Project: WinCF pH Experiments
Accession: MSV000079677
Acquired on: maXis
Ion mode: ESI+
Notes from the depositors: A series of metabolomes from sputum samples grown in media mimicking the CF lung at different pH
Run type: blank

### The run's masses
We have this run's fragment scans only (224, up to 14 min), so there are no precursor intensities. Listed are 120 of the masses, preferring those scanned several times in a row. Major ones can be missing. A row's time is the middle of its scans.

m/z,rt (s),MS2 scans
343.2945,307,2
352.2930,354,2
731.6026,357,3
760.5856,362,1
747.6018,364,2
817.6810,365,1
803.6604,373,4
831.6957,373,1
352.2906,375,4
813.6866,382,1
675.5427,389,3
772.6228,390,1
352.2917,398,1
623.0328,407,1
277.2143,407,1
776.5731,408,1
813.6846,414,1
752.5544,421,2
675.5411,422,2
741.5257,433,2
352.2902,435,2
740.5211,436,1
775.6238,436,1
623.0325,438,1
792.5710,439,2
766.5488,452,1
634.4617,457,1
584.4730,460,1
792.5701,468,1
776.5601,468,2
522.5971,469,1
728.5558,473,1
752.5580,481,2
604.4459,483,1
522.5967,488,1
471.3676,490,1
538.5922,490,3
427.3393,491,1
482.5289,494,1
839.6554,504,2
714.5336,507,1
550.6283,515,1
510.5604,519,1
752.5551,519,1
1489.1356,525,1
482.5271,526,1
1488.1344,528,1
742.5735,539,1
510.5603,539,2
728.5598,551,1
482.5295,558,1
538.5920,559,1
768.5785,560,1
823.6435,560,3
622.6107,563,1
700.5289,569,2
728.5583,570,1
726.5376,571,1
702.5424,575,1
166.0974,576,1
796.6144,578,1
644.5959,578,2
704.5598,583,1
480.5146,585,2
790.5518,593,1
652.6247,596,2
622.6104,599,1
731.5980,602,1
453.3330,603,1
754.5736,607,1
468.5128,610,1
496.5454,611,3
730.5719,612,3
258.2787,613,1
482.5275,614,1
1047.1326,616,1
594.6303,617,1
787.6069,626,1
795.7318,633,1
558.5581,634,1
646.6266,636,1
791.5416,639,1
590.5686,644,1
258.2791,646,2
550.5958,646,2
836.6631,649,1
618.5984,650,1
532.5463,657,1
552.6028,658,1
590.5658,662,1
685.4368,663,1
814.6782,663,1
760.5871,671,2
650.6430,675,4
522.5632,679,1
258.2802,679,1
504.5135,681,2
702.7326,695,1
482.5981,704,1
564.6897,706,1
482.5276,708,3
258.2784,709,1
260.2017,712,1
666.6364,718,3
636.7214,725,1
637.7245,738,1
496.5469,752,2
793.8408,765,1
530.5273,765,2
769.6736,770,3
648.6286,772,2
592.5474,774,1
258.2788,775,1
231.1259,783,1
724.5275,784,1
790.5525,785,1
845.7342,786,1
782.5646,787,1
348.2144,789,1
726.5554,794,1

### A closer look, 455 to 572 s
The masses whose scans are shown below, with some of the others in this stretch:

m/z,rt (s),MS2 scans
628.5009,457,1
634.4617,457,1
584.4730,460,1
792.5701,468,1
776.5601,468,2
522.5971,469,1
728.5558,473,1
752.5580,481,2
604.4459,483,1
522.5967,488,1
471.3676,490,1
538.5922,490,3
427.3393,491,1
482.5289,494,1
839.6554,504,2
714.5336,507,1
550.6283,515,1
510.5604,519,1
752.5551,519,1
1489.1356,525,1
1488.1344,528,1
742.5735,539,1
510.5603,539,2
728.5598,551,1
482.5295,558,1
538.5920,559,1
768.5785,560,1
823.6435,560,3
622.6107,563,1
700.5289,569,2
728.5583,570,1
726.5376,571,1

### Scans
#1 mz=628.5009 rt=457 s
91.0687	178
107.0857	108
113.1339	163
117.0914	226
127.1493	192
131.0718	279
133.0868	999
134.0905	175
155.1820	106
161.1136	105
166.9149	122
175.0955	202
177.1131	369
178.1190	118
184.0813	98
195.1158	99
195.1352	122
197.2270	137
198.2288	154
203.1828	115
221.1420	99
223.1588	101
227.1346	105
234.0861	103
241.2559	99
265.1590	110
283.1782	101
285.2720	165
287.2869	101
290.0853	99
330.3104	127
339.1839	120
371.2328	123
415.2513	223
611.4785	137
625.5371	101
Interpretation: The ion is C32H70NO10+. Estimated probability 0.92. Class: Organooxygen compounds.
Peak formulas, by exact mass: 415.2513 = C18H39O10+; 283.1782 = C15H25NO4+•; 265.1590 = C19H21O+; 197.2270 = C14H29+; 195.1158 = C15H15+; 177.1131 = C8H17O4+; 175.0955 = C8H15O4+; 133.0868 = C6H13O3+; 117.0914 = C6H13O2+; 107.0857 = C8H11+

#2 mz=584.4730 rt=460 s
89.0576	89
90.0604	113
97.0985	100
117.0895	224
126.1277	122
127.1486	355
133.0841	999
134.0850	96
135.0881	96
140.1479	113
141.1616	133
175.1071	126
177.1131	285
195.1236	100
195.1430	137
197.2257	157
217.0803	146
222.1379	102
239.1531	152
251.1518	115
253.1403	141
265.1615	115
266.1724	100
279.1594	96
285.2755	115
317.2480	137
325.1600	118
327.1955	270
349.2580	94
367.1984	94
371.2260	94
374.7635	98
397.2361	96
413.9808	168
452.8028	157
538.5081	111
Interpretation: Best ion formula, uncertain: C30H66NO9+. A better scan would help confirm this. Some main peaks are unassigned, so the spectrum may be mixed.

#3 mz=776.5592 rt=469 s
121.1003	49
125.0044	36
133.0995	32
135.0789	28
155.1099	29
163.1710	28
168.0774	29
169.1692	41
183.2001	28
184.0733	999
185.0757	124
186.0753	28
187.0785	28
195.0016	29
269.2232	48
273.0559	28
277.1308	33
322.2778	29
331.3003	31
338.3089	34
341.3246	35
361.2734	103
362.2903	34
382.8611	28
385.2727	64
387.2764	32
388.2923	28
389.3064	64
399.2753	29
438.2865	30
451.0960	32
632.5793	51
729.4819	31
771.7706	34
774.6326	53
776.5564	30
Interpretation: Best ion formula, uncertain: C45H79NO7P+. Estimated probability 0.74. Class: Glycerophospholipids.
Peak formulas, by exact mass: 776.5564 = precursor; 632.5793 = C44H74NO+; 389.3064 = C25H41O3+; 361.2734 = C23H37O3+; 121.1003 = C9H13+

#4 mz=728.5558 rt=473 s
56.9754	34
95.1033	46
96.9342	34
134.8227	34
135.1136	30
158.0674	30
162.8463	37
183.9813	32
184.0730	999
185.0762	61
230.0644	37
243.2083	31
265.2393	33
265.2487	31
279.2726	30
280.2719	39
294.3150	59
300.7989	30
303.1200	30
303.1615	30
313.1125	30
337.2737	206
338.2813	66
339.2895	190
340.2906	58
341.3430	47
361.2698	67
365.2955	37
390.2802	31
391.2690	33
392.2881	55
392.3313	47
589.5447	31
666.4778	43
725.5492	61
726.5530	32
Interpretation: The ion is C41H79NO7P+. Estimated probability 1.00. Class: Glycerophospholipids.
Peak formulas, by exact mass: 392.3313 = C28H42N+; 341.3430 = C22H45O2+; 339.2895 = C21H39O3+; 338.2813 = C17H41NO3P+; 337.2737 = C21H37O3+; 294.3150 = C20H40N+

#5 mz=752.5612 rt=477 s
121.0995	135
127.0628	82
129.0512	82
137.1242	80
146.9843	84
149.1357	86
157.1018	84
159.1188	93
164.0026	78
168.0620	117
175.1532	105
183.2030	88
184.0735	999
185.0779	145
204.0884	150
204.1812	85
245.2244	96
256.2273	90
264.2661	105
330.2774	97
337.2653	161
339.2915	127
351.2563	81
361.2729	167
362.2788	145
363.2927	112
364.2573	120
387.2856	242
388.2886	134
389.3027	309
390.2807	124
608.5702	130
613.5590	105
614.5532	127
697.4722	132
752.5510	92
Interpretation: Best ion formula, uncertain: C43H79NO7P+. Estimated probability 0.74. Class: Glycerophospholipids.
Peak formulas, by exact mass: 752.5510 = precursor; 390.2807 = C27H36NO+; 389.3027 = C25H41O3+; 363.2927 = C26H37N+•; 362.2788 = C23H38O3+•; 361.2729 = C23H37O3+; 339.2915 = C24H37N+•; 330.2774 = C22H36NO+; 256.2273 = C15H30NO2+; 245.2244 = C18H29+; 157.1018 = C12H13+; 146.9843 = C4H4O4P+

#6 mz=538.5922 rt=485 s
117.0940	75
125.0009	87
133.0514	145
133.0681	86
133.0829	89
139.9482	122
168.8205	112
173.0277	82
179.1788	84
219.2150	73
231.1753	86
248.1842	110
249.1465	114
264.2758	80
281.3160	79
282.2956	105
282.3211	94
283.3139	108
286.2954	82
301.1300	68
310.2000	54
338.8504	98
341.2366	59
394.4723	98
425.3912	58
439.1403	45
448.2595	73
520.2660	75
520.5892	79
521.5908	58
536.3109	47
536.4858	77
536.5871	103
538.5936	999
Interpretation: Best ion formula, uncertain: C36H76NO+.

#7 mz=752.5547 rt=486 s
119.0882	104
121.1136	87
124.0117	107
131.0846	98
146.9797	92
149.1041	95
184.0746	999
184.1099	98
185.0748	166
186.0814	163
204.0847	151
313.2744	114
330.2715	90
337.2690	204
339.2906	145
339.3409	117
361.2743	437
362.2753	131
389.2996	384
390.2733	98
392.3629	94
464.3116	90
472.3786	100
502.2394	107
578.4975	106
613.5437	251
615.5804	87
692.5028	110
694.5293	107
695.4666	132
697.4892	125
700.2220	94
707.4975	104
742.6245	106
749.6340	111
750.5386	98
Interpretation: Best ion formula, uncertain: C43H79NO7P+.
Peak formulas, by exact mass: 707.4975 = C41H72O7P+; 694.5293 = C41H75O6P+•; 692.5028 = C40H71NO6P+; 472.3786 = C30H50NO3+; 464.3116 = C23H47NO6P+; 361.2743 = C23H37O3+; 339.2906 = C21H39O3+; 313.2744 = C19H37O3+; 184.1099 = C6H19NO3P+; 131.0846 = C10H11+

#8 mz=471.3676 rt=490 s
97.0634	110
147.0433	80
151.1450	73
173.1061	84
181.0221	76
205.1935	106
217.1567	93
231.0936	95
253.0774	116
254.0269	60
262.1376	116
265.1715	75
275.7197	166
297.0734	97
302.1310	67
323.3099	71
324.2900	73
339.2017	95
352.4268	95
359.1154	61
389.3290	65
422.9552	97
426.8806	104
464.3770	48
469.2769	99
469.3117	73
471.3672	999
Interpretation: Best ion formula, uncertain: C27H51O6+.

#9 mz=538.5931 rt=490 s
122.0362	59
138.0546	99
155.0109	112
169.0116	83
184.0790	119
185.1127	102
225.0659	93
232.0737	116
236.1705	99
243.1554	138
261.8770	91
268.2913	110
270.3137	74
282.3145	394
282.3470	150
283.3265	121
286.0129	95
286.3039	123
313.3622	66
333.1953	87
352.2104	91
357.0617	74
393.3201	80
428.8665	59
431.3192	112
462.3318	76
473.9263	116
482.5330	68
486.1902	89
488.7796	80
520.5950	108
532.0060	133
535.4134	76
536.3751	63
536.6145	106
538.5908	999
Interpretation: Best ion formula, uncertain: C36H76NO+.

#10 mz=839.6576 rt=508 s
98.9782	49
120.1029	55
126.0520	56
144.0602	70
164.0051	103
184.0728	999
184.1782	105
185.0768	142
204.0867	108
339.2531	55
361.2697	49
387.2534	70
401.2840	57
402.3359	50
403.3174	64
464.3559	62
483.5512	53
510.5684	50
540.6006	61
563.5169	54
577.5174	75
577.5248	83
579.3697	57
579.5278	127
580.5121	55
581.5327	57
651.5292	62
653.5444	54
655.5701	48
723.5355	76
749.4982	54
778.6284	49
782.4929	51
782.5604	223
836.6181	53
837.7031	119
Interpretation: A weak lead: PC O-40:5, C48H88NO7P, [M+NH4]+. A better scan would help confirm this. Estimated probability 0.68.
Peak formulas, by exact mass: 723.5355 = C42H76O7P+; 402.3359 = C26H44NO2+; 401.2840 = C29H37O+; 339.2531 = C20H35O4+

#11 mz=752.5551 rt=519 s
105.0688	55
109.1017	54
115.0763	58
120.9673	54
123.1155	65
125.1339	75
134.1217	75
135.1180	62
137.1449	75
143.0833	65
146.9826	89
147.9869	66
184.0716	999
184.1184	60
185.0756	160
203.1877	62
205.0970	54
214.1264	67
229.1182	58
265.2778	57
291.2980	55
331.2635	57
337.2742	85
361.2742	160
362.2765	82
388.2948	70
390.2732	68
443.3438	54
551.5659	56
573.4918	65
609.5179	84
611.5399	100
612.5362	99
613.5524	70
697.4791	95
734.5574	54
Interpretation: Best ion formula, uncertain: C43H79NO7P+. Estimated probability 0.57.
Peak formulas, by exact mass: 613.5524 = C41H73O3+; 612.5362 = C40H70NO3+; 611.5399 = C41H71O3+; 388.2948 = C21H43NO3P+; 361.2742 = C23H37O3+; 337.2742 = C21H37O3+; 331.2635 = C22H35O2+; 229.1182 = C8H22O5P+; 115.0763 = C6H11O2+; 109.1017 = C8H13+; 105.0688 = C8H9+

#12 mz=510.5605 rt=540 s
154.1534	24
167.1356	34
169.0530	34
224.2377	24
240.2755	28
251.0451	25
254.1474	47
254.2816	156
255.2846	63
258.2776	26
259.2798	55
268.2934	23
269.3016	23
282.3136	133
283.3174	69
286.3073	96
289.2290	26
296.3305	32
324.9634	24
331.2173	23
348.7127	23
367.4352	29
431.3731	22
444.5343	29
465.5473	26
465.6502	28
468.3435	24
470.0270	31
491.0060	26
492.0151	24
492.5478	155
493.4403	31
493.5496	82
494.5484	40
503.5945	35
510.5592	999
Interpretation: Best ion formula, uncertain: C34H72NO+.

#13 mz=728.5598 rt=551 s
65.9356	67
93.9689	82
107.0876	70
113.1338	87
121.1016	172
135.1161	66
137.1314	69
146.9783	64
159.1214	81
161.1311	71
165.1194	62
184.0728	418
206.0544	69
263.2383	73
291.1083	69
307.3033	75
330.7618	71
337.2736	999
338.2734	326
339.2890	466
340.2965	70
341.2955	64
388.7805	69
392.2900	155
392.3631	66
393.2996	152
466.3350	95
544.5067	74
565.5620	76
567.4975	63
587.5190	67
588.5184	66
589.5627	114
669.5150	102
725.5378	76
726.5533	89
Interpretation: Ion C41H79NO7P+, likely [M+H]+ of C41H78NO7P; structure open. Estimated probability 0.98. Class: Glycerophospholipids.
Peak formulas, by exact mass: 544.5067 = C36H66NO2+; 393.2996 = C24H41O4+; 392.2900 = C20H43NO4P+; 339.2890 = C21H39O3+; 337.2736 = C21H37O3+; 263.2383 = C18H31O+; 137.1314 = C10H17+; 135.1161 = C10H15+; 121.1016 = C9H13+

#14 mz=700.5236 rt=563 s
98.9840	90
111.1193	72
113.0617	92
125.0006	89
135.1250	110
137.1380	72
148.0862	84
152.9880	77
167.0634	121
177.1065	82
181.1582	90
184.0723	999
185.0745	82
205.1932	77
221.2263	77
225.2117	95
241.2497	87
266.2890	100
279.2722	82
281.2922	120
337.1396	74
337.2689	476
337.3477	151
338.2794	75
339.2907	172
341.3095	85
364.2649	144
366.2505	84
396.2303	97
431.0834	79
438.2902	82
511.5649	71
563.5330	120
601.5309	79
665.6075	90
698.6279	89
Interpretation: Best ion formula, uncertain: C39H75NO7P+. A better scan would help confirm this. Estimated probability 0.77.
Peak formulas, by exact mass: 601.5309 = C36H74O4P+; 364.2649 = C25H34NO+; 339.2907 = C21H39O3+; 338.2794 = C17H41NO3P+; 337.3477 = C23H45O+; 337.1396 = C14H26O7P+; 221.2263 = C16H29+; 181.1582 = C12H21O+; 125.0006 = C2H6O4P+; 98.9840 = H4O4P+

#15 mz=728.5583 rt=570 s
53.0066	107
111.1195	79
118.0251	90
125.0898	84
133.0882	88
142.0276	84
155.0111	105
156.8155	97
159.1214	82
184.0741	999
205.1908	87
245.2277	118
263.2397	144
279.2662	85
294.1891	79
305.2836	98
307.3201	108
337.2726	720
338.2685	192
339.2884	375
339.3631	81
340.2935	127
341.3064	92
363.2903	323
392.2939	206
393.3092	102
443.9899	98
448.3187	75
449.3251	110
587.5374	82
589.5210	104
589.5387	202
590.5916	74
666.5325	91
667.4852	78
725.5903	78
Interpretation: Best ion formula, uncertain: C41H79NO7P+. Estimated probability 0.74. Class: Glycerophospholipids.
Peak formulas, by exact mass: 589.5210 = C38H69O4+; 587.5374 = C39H71O3+; 448.3187 = C23H47NO5P+; 363.2903 = C23H39O3+; 341.3064 = C21H41O3+; 339.3631 = C23H47O+; 339.2884 = C21H39O3+; 338.2685 = C20H36NO3+; 337.2726 = C21H37O3+; 305.2836 = C21H37O+; 279.2662 = C19H35O+; 245.2277 = C18H29+; 155.0111 = C3H8O5P+

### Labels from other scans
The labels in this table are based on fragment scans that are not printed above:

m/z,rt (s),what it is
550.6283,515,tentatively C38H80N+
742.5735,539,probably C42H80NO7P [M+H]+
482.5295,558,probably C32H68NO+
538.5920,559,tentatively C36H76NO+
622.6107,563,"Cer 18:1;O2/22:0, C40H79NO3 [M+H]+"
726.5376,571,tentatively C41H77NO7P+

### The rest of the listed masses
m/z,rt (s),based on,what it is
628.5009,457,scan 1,C32H70NO10+
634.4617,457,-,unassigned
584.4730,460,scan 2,tentatively C30H66NO9+ (the spectrum may be mixed)
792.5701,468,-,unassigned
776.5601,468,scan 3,tentatively C45H79NO7P+
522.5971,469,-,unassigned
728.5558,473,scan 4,C41H79NO7P+
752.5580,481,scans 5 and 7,tentatively C43H79NO7P+
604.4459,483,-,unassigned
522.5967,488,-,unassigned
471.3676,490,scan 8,tentatively C27H51O6+
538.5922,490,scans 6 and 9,tentatively C36H76NO+
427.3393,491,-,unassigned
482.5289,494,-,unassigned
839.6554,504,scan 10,"tentatively PC O-40:5, C48H88NO7P [M+NH4]+"
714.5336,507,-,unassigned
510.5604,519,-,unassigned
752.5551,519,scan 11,tentatively C43H79NO7P+
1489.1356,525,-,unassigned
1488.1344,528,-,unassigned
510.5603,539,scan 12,tentatively C34H72NO+
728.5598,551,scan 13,probably C41H78NO7P [M+H]+
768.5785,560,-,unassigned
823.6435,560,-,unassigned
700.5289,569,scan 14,tentatively C39H75NO7P+
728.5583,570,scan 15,tentatively C41H79NO7P+